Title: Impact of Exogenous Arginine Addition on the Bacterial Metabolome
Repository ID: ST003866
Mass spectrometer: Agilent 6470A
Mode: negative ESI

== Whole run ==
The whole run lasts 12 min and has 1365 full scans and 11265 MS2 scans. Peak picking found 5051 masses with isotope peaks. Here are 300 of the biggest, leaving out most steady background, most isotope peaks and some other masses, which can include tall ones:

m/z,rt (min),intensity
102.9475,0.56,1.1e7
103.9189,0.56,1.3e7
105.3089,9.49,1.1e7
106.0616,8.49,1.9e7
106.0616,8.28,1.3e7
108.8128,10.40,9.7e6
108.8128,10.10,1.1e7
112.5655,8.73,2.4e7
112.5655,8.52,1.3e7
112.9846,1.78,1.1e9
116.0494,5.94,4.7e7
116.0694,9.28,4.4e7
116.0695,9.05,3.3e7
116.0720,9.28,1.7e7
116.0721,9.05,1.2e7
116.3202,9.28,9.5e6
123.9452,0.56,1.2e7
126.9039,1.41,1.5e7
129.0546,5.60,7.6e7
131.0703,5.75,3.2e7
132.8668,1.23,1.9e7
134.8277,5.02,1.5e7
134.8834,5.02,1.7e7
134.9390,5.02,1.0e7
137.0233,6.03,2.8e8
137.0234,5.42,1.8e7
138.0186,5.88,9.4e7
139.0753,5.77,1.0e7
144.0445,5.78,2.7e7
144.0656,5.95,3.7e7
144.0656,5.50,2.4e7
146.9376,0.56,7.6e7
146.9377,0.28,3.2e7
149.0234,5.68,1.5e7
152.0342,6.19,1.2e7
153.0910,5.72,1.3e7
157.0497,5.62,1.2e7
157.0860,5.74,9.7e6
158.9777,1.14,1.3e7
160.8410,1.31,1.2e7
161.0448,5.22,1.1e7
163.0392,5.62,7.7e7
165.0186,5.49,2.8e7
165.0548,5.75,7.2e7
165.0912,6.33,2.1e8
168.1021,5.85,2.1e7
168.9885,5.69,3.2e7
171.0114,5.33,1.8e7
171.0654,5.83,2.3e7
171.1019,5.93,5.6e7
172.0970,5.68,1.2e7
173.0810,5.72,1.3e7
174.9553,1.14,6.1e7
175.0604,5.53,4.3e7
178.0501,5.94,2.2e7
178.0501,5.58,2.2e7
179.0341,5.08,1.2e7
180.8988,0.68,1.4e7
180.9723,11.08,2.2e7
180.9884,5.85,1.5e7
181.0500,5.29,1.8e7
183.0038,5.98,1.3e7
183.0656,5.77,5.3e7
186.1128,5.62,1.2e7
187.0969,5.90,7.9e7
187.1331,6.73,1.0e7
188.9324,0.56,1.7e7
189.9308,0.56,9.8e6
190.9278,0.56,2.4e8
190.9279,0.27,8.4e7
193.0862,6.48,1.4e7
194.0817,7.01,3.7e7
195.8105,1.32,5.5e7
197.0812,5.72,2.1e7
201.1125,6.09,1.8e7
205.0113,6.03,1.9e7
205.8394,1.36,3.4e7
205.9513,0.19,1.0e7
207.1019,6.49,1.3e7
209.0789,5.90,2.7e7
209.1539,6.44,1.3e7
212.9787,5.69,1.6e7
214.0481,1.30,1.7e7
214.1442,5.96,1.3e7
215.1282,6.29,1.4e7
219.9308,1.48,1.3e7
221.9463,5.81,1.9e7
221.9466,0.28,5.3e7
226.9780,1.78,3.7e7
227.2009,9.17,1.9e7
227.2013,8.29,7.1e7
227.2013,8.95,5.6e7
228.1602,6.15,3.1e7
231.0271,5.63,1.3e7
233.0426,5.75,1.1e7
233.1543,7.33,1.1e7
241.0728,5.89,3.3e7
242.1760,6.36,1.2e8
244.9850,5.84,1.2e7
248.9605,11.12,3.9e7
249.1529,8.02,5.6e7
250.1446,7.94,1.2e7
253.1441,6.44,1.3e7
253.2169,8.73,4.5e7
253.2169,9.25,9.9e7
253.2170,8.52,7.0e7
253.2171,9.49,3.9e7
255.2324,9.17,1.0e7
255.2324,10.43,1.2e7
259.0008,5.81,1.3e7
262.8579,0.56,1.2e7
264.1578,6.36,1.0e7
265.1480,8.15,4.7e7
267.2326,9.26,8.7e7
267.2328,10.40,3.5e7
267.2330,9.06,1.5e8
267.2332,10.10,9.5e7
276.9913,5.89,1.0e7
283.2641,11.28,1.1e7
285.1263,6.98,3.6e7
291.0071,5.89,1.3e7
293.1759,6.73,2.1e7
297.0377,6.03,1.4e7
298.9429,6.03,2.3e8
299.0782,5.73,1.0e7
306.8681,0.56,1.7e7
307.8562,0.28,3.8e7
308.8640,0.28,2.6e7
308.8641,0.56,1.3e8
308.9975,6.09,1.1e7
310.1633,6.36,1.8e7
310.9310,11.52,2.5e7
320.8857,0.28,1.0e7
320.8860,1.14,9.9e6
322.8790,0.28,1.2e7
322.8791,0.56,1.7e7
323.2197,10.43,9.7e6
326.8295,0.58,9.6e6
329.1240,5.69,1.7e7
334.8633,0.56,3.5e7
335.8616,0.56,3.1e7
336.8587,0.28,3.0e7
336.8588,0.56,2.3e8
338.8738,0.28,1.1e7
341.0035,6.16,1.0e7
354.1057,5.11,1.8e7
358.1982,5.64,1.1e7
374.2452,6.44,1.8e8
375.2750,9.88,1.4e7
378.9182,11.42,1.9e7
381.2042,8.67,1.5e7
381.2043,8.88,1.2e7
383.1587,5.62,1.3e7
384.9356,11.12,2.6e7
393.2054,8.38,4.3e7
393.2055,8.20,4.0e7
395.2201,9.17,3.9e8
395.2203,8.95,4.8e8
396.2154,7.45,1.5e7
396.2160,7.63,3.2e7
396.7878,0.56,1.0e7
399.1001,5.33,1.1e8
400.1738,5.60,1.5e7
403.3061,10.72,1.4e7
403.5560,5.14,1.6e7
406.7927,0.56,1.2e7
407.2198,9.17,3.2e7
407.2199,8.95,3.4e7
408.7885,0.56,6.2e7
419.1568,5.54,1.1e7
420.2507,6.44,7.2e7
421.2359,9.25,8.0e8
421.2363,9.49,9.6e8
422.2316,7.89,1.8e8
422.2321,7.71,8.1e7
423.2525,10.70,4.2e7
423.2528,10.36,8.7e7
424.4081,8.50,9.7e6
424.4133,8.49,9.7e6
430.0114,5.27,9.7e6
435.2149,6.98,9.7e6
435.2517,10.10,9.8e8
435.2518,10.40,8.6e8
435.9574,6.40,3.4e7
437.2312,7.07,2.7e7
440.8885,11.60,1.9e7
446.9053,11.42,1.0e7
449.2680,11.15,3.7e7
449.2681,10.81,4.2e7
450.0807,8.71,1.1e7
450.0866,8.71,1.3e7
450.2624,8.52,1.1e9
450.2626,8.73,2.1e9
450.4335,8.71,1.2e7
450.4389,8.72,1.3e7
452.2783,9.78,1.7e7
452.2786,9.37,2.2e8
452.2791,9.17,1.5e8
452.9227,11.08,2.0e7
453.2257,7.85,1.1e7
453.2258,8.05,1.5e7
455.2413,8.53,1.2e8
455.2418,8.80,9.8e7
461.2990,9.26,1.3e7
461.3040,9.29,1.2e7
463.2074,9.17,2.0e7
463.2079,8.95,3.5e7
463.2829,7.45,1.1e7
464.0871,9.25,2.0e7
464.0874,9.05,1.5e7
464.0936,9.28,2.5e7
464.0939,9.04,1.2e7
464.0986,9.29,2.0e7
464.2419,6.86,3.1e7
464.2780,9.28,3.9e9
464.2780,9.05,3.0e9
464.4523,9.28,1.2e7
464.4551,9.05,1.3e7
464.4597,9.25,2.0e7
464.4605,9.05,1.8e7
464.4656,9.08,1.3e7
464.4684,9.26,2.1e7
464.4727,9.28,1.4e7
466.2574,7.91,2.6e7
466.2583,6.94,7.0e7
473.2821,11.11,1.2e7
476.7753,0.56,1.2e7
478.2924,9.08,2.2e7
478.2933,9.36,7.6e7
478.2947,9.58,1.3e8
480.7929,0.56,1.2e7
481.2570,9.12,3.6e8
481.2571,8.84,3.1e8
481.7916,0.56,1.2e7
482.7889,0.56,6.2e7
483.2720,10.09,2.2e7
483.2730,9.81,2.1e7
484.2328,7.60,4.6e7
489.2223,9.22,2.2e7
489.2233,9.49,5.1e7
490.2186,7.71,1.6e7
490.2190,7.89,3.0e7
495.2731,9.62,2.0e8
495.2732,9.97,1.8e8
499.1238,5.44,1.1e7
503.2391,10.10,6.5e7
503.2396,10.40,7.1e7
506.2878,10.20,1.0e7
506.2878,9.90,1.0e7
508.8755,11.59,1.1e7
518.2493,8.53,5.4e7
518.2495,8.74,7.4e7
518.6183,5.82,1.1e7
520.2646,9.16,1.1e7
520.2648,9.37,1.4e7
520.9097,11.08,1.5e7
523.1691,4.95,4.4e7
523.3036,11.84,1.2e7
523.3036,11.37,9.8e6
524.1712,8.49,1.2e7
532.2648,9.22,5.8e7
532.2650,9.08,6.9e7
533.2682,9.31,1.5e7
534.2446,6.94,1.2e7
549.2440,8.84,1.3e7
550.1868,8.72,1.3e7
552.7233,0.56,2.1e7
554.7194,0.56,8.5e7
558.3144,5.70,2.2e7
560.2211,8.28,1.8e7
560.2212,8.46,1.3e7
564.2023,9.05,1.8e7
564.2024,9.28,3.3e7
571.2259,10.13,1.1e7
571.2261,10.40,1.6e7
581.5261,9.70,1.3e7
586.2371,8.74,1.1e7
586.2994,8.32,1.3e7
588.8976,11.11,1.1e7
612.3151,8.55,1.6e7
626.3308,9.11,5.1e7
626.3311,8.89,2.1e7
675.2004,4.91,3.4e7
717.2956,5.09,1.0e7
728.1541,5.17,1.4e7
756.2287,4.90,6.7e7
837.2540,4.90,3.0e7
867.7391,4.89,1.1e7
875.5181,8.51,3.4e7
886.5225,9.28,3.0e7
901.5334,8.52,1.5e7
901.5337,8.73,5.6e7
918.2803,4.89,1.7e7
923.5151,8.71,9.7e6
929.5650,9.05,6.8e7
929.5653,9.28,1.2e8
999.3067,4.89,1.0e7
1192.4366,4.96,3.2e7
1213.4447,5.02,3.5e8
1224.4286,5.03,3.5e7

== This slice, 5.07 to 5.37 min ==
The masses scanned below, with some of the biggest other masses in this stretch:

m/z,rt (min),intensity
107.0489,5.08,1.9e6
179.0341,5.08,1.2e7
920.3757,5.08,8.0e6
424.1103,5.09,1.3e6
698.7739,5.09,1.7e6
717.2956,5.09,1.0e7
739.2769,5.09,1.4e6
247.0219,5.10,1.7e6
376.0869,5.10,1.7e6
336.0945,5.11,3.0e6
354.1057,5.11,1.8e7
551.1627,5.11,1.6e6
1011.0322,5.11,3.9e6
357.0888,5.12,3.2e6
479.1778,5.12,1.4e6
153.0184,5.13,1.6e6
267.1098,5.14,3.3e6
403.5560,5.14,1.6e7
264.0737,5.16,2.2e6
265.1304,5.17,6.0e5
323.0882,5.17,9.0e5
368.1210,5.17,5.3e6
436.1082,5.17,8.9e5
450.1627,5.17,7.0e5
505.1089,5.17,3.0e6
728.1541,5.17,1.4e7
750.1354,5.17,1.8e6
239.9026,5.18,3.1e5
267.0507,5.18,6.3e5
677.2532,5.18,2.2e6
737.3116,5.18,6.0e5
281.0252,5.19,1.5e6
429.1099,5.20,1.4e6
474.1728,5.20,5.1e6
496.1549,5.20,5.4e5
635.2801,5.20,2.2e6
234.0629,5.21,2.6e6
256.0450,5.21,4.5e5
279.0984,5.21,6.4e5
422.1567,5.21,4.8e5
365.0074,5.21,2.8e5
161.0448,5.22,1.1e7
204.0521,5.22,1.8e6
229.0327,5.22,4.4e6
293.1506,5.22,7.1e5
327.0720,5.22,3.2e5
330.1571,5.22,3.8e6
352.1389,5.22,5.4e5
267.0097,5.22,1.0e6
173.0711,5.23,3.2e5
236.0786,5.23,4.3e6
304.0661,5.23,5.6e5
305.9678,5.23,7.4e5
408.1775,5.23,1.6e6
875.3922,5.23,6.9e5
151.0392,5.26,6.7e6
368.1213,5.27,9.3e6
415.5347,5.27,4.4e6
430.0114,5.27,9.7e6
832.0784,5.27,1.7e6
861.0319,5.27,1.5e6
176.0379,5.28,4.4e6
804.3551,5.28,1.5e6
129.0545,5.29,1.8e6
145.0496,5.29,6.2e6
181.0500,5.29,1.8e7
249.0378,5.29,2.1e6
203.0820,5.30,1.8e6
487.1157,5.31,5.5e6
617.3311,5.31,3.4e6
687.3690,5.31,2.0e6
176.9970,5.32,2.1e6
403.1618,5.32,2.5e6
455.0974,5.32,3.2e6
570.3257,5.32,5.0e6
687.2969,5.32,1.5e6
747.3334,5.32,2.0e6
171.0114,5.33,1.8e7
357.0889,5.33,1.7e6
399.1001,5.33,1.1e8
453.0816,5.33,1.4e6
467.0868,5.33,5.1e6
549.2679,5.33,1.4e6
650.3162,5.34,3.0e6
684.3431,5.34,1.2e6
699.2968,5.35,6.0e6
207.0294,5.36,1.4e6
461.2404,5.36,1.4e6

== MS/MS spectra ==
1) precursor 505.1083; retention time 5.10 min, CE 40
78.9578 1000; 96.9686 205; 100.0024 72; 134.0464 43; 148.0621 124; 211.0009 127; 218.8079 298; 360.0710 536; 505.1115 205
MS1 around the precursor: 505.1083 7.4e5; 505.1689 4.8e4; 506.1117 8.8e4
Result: [M-H]- of C16H23N6O11P; best candidate, uncertain: CC(O)C(NC(=O)N(C)c1ncnc2c1ncn2C1OC(COP(=O)(O)O)C(O)C1O)C(=O)O. (p = 0.54).
Chance of each structure for C16H23N6O11P [M-H]-: CC(O)C(NC(=O)N(C)c1ncnc2c1ncn2C1OC(COP(=O)(O)O)C(O)C1O)C(=O)O, p=0.54; something else, p=0.46
Fragment ions: 78.9578: O3P-; 96.9686: H2O4P-; 505.1115: C16H22N6O11P- (precursor)

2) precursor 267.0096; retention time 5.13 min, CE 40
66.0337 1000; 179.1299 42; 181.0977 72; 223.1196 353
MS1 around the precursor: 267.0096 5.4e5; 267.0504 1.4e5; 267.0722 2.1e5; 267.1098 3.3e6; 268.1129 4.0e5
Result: The ion is C7H5F6O4-. A better scan would help confirm this. Some main peaks are unassigned, so the spectrum may be mixed. The spectrum may be mixed.

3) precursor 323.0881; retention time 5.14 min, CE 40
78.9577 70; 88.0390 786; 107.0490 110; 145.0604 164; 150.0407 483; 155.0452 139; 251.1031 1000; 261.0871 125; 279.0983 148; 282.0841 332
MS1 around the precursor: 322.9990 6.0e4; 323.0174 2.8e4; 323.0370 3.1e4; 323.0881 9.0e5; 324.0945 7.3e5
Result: Neutral losses: CO2 to 279.0983.

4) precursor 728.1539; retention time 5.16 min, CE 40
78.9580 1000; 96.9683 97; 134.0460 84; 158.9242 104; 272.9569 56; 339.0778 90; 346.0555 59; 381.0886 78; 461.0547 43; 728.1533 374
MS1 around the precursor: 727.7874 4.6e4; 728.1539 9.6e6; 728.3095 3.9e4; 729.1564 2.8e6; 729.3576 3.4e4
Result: Ion C23H36N7O14P2S-, likely [M-H]- of C23H37N7O14P2S; structure open. (p = 0.97).
Chance of each structure for C23H37N7O14P2S [M-H]-: 3'-dephospho-acetyl-coenzyme A, CC(=O)SCCNC(=O)CCNC(=O)C(O)C(C)(C)COP(=O)(O)OP(=O)(O)OCC1OC(n2cnc3c(N)ncnc32)C(O)C1O, p=0.43; something else, p=0.57
Fragment ions: 78.9580: O3P-; 96.9683: H2O4P-; 728.1533: C23H36N7O14P2S- (precursor)

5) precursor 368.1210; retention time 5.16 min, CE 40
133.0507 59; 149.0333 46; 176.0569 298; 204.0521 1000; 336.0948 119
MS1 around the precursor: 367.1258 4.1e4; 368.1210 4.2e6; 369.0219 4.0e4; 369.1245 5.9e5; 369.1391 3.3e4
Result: Ion C14H18N5O7-, likely [M-H]- of C14H19N5O7; structure open. (p = 0.99). Class: Purine nucleosides.
Chance of each structure for C14H19N5O7 [M-H]-: N2-(1-Methoxycarbonylethyl)guanosine, COC(=O)C(C)Nc1nc2c(ncn2C2OC(CO)C(O)C2O)c(=O)[nH]1, p=0.46; something else, p=0.54
Fragment ions: 336.0948: C13H14N5O6- loss of CH4O

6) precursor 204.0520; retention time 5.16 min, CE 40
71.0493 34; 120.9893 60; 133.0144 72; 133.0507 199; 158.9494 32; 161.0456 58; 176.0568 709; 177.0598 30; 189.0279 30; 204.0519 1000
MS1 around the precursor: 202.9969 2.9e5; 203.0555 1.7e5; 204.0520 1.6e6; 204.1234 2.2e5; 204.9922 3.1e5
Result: Ion C8H6N5O2-, likely [M-H]- of C8H7N5O2; structure open. (p = 0.74).
Fragment ions: 133.0507: C6H5N4- loss of C2HNO2; 161.0456: C7H5N4O- loss of HNCO; 176.0568: C7H6N5O- loss of CO; 204.0519: C8H6N5O2- (precursor)

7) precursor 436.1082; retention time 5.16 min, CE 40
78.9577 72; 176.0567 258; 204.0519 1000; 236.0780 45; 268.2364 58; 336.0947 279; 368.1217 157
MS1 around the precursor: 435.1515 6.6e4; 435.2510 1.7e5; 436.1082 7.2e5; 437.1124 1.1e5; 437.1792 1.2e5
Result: Appears at about the same time as scan 5, and the two masses fit one molecule, C14H19N5O7, as [M-H]- there and [M-H+HCOONa]- here. The ion is then C15H19N5NaO9-.
Fragment ions: 336.0947: C13H14N5O6- loss of C2H5NaO3; 368.1217: C14H18N5O7- loss of CHNaO2

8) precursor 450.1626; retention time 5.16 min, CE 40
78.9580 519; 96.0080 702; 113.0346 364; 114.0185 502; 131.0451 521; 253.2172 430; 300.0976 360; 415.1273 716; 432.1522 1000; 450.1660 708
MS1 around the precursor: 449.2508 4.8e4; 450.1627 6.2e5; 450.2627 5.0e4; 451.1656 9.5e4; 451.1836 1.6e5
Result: Neutral losses: H2O to 432.1522.

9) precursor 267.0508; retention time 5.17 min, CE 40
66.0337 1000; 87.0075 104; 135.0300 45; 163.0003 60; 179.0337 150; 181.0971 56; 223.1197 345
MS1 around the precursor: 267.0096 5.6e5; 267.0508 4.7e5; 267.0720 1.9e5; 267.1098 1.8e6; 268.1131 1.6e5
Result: Ion formula probably C12H11O7-. Another ion of the same compound would help confirm this. The spectrum may be mixed.

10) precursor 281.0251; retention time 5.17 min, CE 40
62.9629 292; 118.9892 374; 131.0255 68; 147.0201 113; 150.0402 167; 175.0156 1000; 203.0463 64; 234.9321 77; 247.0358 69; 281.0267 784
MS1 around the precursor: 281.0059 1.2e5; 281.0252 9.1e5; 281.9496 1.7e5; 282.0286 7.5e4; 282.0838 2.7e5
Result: Ion formula probably C9H14O6PS-. (p = 0.55).
Fragment ions: 118.9892: C3H4O3P- loss of C6H10O3S; 147.0201: C5H8O3P- loss of C4H6O3S; 175.0156: C6H8O4P- loss of C3H6O2S; 203.0463: C8H12O4P- loss of CH2O2S; 247.0358: C9H12O6P- loss of H2S; 281.0267: C9H14O6PS- (precursor)

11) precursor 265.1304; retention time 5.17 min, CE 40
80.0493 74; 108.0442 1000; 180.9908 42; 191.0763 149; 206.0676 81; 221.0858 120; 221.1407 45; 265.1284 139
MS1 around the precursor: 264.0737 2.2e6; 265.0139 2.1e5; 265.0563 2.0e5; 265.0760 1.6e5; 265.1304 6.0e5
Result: Candidate ion formulas, none certain: C12H17N4O3- 0.39. The spectrum may be mixed.

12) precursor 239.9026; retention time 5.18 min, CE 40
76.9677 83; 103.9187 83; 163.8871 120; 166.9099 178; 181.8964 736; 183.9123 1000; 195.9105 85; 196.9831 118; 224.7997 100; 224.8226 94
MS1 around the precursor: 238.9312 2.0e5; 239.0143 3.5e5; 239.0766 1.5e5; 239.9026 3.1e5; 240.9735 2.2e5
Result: Reads as iron adduct ion (FeC3H4O7S-). (p = 0.58)

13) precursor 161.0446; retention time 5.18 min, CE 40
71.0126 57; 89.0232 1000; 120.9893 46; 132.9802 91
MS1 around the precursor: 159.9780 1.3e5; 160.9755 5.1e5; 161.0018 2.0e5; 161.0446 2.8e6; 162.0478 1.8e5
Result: The ion is C6H9O5-. (p = 0.91).
Fragment ions: 71.0126: C3H3O2- loss of C3H6O3; 89.0232: C3H5O3- loss of C3H4O2

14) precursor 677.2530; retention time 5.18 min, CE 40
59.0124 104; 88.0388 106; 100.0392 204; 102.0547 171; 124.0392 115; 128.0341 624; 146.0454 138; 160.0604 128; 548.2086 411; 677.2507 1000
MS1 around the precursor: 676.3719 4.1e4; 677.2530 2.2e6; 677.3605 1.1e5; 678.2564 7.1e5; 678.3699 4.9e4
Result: Ion formula probably C27H41N4O16-. (p = 0.88).
Fragment ions: 100.0392: C4H6NO2-; 102.0547: C4H8NO2-; 124.0392: C6H6NO2-; 128.0341: C5H6NO3-; 146.0454: C5H8NO4-; 160.0604: C6H10NO4-; 548.2086: C22H34N3O13- loss of C5H7NO3; 677.2507: C27H41N4O16- (precursor)

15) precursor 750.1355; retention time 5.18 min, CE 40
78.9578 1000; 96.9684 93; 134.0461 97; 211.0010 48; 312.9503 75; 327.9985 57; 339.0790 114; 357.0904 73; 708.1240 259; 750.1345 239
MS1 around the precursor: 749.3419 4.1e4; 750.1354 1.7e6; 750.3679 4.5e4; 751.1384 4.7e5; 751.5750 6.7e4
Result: Comes out with scan 4, and together they fit one molecule, C23H37N7O14P2S, as [M-H]- there and [M+Na-2H]- here. [M+Na-2H]- of C23H37N7O14P2S; a weak lead is 3'-dephospho-acetyl-coenzyme A, CC(=O)SCCNC(=O)CCNC(=O)C(O)C(C)(C)COP(=O)(O)OP(=O)(O)OCC1OC(n2cnc3c(N)ncnc32)C(O)C1O or something close to it. Another ion of the same compound would help confirm this. (p = 0.51).
Fragment ions: 78.9578: O3P-; 96.9684: H2O4P-; 750.1345: C23H35N7NaO14P2S- (precursor)

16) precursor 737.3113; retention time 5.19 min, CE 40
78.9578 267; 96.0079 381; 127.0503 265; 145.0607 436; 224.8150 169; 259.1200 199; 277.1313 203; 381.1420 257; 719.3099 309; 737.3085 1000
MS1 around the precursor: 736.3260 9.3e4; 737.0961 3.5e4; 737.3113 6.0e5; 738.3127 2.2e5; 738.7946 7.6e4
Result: No annotation.

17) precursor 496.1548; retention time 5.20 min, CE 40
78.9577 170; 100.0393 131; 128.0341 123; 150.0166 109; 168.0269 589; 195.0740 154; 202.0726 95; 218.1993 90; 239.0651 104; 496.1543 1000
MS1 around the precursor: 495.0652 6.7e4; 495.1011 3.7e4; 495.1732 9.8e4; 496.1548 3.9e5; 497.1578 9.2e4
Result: [M+Na-2H]- of C19H29N3O11; probably (anNAM)-Ae, CC(=O)NC1C2OCC(O2)C(O)C1OC(C)C(=O)NC(C)C(=O)NC(CCC(=O)O)C(=O)O or a near isomer. Another ion of the same compound would help confirm this. (p = 0.73).
Fragment ions: 100.0393: C4H6NO2-; 128.0341: C5H6NO3-; 150.0166: C5H5NNaO3-; 195.0740: C7H12N2NaO3-; 202.0726: C8H12NO5-; 496.1543: C19H27N3NaO11- (precursor)

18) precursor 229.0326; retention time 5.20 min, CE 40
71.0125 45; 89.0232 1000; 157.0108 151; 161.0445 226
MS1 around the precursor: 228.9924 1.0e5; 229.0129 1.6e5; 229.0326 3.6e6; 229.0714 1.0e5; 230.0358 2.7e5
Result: Ion C7H10NaO7-, likely [M-H+HCOONa]- of C6H10O5; structure open. Another ion of the same compound would help confirm this. (p = 0.81).
Fragment ions: 71.0125: C3H3O2- loss of C4H7NaO5; 89.0232: C3H5O3- loss of C4H5NaO4; 157.0108: C4H6NaO5- loss of C3H4O2; 161.0445: C6H9O5- loss of CHNaO2

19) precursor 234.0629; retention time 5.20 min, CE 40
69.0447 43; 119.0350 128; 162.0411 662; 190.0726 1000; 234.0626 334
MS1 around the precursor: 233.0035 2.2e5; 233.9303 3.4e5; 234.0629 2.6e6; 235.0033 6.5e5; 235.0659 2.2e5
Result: Ion C9H8N5O3-, likely [M-H]- of C9H9N5O3; structure open. (p = 0.99).
Fragment ions: 69.0447: C3H5N2- loss of C6H3N3O3; 119.0350: C5H3N4- loss of C4H5NO3; 162.0411: C6H4N5O- loss of C3H4O2; 190.0726: C8H8N5O- loss of CO2; 234.0626: C9H8N5O3- (precursor)

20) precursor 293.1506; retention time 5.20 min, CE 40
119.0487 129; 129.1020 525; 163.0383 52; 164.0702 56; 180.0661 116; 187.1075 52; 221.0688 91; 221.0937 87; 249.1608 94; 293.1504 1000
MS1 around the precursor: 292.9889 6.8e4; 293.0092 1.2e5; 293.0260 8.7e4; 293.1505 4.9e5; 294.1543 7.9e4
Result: The ion is C15H21N2O4-. (p = 1.00). Class: Carboxylic acids and derivatives.
Fragment ions: 119.0487: C8H7O- loss of C7H14N2O3; 129.1020: C6H13N2O- loss of C9H8O3; 163.0383: C9H7O3- loss of C6H14N2O; 164.0702: C9H10NO2- loss of C6H11NO2; 180.0661: C9H10NO3- loss of C6H11NO; 187.1075: C8H15N2O3- loss of C7H6O; 221.0937: C11H13N2O3- loss of C4H8O; 249.1608: C14H21N2O2- loss of CO2; 293.1504: C15H21N2O4- (precursor)

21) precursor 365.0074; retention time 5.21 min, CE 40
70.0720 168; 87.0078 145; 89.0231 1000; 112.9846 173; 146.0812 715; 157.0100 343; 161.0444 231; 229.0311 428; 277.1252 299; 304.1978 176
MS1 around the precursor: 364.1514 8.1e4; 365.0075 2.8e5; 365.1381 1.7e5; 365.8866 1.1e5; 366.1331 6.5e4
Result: Unknown.

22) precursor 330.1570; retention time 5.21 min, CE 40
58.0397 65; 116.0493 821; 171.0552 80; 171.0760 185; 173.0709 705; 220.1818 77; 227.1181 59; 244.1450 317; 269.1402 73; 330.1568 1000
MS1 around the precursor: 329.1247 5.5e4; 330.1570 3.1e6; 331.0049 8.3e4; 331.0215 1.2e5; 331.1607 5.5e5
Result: No annotation.

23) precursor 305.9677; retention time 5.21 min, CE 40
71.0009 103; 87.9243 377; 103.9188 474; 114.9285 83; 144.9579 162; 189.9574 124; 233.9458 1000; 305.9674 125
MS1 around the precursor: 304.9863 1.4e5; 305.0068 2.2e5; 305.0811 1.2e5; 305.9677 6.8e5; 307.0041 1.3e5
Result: Likely inorganic or metal-containing ion. (p = 0.80)

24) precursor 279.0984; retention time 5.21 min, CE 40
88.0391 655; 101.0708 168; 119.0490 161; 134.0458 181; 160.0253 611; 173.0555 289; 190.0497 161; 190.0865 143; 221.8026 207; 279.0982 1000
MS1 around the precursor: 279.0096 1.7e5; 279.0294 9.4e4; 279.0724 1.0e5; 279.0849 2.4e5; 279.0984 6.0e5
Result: [M-H]- of C13H16N2O5; a weak lead is CC(NC(=O)C(Cc1ccc(O)cc1)NC=O)C(=O)O or something close to it. (p = 0.56) Class: Carboxylic acids and derivatives. The spectrum may be mixed.
Fragment ions: 88.0391: C3H6NO2- loss of C10H9NO3; 101.0708: C4H9N2O- loss of C9H6O4; 119.0490: C8H7O- loss of C5H8N2O4; 134.0458: C4H8NO4- loss of C9H7NO; 160.0253: C5H6NO5- loss of C8H9N; 173.0555: C6H9N2O4- loss of C7H6O; 190.0497: C10H8NO3- loss of C3H7NO2; 190.0865: C11H12NO2- loss of C2H3NO3; 279.0982: C13H15N2O5- (precursor)

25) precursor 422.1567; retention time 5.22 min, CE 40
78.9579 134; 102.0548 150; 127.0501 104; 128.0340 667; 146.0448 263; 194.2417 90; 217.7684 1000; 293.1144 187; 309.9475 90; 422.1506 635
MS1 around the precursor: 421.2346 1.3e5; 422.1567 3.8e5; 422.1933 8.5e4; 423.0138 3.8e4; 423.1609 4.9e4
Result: Neutral losses: C5H7NO3 to 293.1144.

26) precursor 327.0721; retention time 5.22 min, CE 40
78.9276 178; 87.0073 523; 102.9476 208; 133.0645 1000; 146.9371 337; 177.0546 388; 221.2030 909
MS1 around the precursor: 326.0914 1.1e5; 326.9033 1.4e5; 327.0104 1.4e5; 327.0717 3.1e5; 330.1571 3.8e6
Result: Ion formula probably C14H15O9-. (p = 0.52) The spectrum may be mixed.
Chance of each structure for C14H16O9 [M-H]-: Sephchc, C=C(OC1C=CC(C(=O)CCC(=O)O)C(C(=O)O)C1O)C(=O)O, p=0.43; something else, p=0.57
Fragment ions: 87.0073: C3H3O3-; 133.0645: C9H9O- loss of C5H6O8; 177.0546: C10H9O3- loss of C4H6O6

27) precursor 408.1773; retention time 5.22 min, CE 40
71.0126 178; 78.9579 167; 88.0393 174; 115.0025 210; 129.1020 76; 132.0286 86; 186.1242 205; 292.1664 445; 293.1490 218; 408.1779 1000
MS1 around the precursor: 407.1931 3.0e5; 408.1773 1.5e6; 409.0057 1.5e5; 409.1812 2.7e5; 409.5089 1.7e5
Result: The ion is C19H26N3O7-. (p = 0.98).
Fragment ions: 71.0126: C3H3O2-; 88.0393: C3H6NO2-; 115.0025: C4H3O4-; 129.1020: C6H13N2O-; 132.0286: C4H6NO4-; 186.1242: C8H16N3O2-; 292.1664: C15H22N3O3- loss of C4H4O4; 293.1490: C15H21N2O4- loss of C4H5NO3; 408.1779: C19H26N3O7- (precursor)

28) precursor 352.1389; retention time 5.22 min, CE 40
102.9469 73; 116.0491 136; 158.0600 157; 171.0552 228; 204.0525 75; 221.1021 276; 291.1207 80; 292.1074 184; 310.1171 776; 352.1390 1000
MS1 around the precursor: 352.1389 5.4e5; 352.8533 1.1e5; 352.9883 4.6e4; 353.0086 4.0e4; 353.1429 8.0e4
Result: Unknown.

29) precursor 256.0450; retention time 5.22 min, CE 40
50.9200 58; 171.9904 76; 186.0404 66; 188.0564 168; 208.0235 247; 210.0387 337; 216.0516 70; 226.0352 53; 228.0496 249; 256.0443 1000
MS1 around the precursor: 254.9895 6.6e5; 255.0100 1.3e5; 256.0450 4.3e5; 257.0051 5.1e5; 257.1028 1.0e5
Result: Elutes with scan 19, and together they fit one molecule, C9H9N5O3, as [M-H]- there and [M+Na-2H]- here. That would make the ion C9H7N5NaO3-.
Fragment ions: 188.0564: C8H6N5O- loss of CHNaO2; 210.0387: C8H5N5NaO- loss of CH2O2; 216.0516: C9H6N5O2- loss of HNaO; 226.0352: C8H5N5NaO2- loss of CH2O; 228.0496: C8H7N5NaO2- loss of CO; 256.0443: C9H7N5NaO3- (precursor)

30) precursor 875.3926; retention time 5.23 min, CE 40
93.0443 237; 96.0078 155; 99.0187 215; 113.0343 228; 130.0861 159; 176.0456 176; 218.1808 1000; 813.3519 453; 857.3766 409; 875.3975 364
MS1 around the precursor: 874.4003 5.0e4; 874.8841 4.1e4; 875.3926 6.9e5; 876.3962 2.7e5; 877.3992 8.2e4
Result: Ion formula probably C43H55N8O12-. (p = 0.54).
Fragment ions: 93.0443: C5H5N2-; 96.0078: C4H2NO2-; 99.0187: C3H3N2O2-; 113.0343: C4H5N2O2-; 130.0861: C6H12NO2-; 176.0456: C8H6N3O2-; 813.3519: C41H49N8O10- loss of C2H6O2; 857.3766: C43H53N8O11- loss of H2O; 875.3975: C43H55N8O12- (precursor)

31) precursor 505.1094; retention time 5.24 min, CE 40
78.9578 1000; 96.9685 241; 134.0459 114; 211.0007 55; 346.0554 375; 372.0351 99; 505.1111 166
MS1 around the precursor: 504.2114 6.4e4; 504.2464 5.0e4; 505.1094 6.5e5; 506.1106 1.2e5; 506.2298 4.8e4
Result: Ion C16H22N6O11P-, likely [M-H]- of C16H23N6O11P; structure open. (p = 0.91).
Chance of each structure for C16H23N6O11P [M-H]-: COC(=O)C(NC(=O)Nc1ncnc2c1ncn2C1OC(COP(=O)(O)O)C(O)C1O)C(C)O (in silico), p=0.15; something else, p=0.85
Fragment ions: 78.9578: O3P-; 96.9685: H2O4P-; 372.0351: C11H11N5O8P- loss of C5H11NO3; 505.1111: C16H22N6O11P- (precursor)

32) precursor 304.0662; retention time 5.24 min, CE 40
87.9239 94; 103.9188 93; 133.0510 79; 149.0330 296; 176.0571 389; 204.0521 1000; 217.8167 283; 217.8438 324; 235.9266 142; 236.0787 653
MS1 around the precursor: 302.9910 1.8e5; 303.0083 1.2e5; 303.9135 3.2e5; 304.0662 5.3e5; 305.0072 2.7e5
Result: [M+Na-2H]- of C10H13N5O5; a weak lead is Guanosine, Nc1nc2c(ncn2C2OC(CO)C(O)C2O)c(=O)[nH]1 or something close to it. Another ion of the same compound would help confirm this. (p = 0.58).
Fragment ions: 149.0330: C5H6N2NaO2- loss of C5H5N3O3; 204.0521: C8H6N5O2- loss of C2H5NaO3; 236.0787: C9H10N5O3- loss of CHNaO2

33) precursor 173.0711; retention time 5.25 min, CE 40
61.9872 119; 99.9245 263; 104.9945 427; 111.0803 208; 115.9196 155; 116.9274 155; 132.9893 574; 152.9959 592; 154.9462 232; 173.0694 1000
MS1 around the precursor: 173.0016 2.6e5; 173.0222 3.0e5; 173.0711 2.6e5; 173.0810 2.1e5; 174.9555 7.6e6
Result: No annotation. The spectrum may be mixed.

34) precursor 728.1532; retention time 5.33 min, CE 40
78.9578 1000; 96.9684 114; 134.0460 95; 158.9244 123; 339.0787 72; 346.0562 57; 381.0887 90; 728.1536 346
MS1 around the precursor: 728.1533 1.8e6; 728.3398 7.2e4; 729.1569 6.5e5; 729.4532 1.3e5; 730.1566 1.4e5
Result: Appears at about the same time as scan 15, and together they fit one molecule, C23H37N7O14P2S, as [M+Na-2H]- there and [M-H]- here. The ion is then C23H36N7O14P2S-.
Chance of each structure for C23H37N7O14P2S [M-H]-: 3'-dephospho-acetyl-coenzyme A, CC(=O)SCCNC(=O)CCNC(=O)C(O)C(C)(C)COP(=O)(O)OP(=O)(O)OCC1OC(n2cnc3c(N)ncnc32)C(O)C1O, p=0.43; something else, p=0.57
Fragment ions: 78.9578: O3P-; 96.9684: H2O4P-; 728.1536: C23H36N7O14P2S- (precursor)

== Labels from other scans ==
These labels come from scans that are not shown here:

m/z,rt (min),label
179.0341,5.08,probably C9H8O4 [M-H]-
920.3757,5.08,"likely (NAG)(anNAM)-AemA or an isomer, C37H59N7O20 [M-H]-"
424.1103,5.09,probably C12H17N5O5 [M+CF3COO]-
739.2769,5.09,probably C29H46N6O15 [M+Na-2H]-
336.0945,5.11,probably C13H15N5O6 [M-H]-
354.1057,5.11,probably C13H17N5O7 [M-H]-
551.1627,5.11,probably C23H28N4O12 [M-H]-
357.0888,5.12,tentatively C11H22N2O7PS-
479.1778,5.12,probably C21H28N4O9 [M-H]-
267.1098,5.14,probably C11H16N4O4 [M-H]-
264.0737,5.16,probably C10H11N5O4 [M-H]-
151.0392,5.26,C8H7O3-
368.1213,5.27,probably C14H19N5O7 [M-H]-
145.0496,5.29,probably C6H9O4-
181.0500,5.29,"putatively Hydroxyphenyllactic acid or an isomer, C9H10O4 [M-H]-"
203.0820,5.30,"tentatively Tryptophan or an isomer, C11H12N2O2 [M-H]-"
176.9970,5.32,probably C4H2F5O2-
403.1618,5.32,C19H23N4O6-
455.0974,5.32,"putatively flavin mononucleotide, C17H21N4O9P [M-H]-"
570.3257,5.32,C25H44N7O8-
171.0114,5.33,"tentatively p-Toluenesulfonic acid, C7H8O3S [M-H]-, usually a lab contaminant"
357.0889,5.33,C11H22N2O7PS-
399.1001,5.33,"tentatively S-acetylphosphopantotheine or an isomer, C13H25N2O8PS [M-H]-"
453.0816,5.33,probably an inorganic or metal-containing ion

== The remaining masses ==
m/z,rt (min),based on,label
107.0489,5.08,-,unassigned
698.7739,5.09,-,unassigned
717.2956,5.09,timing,probably [M-H]- of the molecule that gives 739.2769 (C29H46N6O15)
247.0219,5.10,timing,probably [M-H+HCOONa]- of the molecule that gives 179.0341 (C9H8O4)
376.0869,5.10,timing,probably [M+Na-2H]- of the molecule that gives 354.1057 (C13H17N5O7)
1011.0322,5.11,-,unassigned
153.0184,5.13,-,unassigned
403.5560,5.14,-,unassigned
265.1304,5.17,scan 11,unassigned
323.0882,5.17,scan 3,unassigned
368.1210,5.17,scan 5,probably C14H19N5O7 [M-H]-
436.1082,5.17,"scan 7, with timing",probably [M-H+HCOONa]- of the molecule that gives 368.1210 (C14H19N5O7)
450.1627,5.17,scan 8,unassigned
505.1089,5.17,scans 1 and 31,"tentatively CC(O)C(NC(=O)N(C)c1ncnc2c1ncn2C1OC(COP(=O)(O)O)C(O)C1O)C(=O)O, C16H23N6O11P [M-H]-"
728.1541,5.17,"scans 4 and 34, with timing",probably [M-H]- of the molecule that gives 750.1354 (tentatively 3'-dephospho-acetyl-coenzyme A or an isomer)
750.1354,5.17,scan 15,"tentatively 3'-dephospho-acetyl-coenzyme A or an isomer, C23H37N7O14P2S [M+Na-2H]-"
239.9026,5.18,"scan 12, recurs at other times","probably an iron adduct ion (perhaps background, or a peak's tail)"
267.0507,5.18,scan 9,tentatively C12H11O7- (the spectrum may be mixed)
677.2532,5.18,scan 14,tentatively C27H41N4O16-
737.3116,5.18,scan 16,unassigned
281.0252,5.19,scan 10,tentatively C9H14O6PS-
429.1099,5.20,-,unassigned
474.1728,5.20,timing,probably [M-H]- of the molecule that gives 496.1549 (likely (anNAM)-Ae or an isomer)
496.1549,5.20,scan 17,"likely (anNAM)-Ae or an isomer, C19H29N3O11 [M+Na-2H]-"
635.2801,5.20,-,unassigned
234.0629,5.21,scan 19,probably C9H9N5O3 [M-H]-
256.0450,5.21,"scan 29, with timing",probably [M+Na-2H]- of the molecule that gives 234.0629 (C9H9N5O3)
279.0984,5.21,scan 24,"tentatively CC(NC(=O)C(Cc1ccc(O)cc1)NC=O)C(=O)O or an isomer, C13H16N2O5 [M-H]- (the spectrum may be mixed)"
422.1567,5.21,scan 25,unassigned
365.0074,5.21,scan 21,unassigned
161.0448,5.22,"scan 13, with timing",probably [M-H]- of the molecule that gives 229.0327 (C6H10O5)
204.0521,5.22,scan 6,probably C8H7N5O2 [M-H]-
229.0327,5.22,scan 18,probably C6H10O5 [M-H+HCOONa]-
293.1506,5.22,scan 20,C15H21N2O4-
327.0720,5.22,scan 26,tentatively C14H15O9- (the spectrum may be mixed)
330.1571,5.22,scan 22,unassigned
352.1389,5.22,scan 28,unassigned
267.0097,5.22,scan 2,probably C7H5F6O4- (the spectrum may be mixed)
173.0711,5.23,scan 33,unassigned
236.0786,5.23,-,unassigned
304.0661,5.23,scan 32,"tentatively Guanosine or an isomer, C10H13N5O5 [M+Na-2H]-"
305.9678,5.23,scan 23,probably an inorganic or metal-containing ion
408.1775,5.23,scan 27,C19H26N3O7-
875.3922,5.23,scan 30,tentatively C43H55N8O12-
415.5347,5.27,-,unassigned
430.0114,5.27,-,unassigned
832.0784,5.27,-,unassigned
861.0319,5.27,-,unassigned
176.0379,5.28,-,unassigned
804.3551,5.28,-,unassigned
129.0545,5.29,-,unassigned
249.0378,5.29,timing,probably [M-H+HCOONa]- of the molecule that gives 181.0500 (putatively Hydroxyphenyllactic acid or an isomer)
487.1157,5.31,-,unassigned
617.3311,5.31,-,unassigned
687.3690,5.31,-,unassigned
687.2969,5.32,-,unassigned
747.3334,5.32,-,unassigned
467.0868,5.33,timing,probably [M-H+HCOONa]- of the molecule that gives 399.1001 (tentatively S-acetylphosphopantotheine or an isomer)
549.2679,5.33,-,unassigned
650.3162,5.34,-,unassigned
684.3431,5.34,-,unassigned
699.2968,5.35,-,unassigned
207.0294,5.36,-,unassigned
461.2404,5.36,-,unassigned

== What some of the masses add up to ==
- At 5.08 min, 2 masses probably come from one molecule, C9H8O4: 179.0341 [M-H]- and 247.0219 [M-H+HCOONa]-.
- At 5.09 min, 2 masses probably come from one molecule, C29H46N6O15: 739.2769 [M+Na-2H]- and 717.2956 [M-H]-.
- At 5.11 min, 2 masses probably come from one molecule, C13H17N5O7: 354.1057 [M-H]- and 376.0869 [M+Na-2H]-.
- At 5.17 min, 2 masses probably come from one molecule, tentatively 3'-dephospho-acetyl-coenzyme A or an isomer (C23H37N7O14P2S): 750.1354 [M+Na-2H]- and 728.1541 [M-H]-.
- At 5.17 min, 2 masses probably come from one molecule, C14H19N5O7: 368.1210 [M-H]- and 436.1082 [M-H+HCOONa]-.
- At 5.20 min, 2 masses probably come from one molecule, likely (anNAM)-Ae or an isomer (C19H29N3O11): 496.1549 [M+Na-2H]- and 474.1728 [M-H]-.
- At 5.21 min, 2 masses probably come from one molecule, C9H9N5O3: 234.0629 [M-H]- and 256.0450 [M+Na-2H]-.
- At 5.22 min, 2 masses probably come from one molecule, C6H10O5: 229.0327 [M-H+HCOONa]- and 161.0448 [M-H]-.
- At 5.29 min, 2 masses probably come from one molecule, putatively Hydroxyphenyllactic acid or an isomer (C9H10O4): 181.0500 [M-H]- and 249.0378 [M-H+HCOONa]-.
- At 5.33 min, 2 masses probably come from one molecule, tentatively S-acetylphosphopantotheine or an isomer (C13H25N2O8PS): 399.1001 [M-H]- and 467.0868 [M-H+HCOONa]-.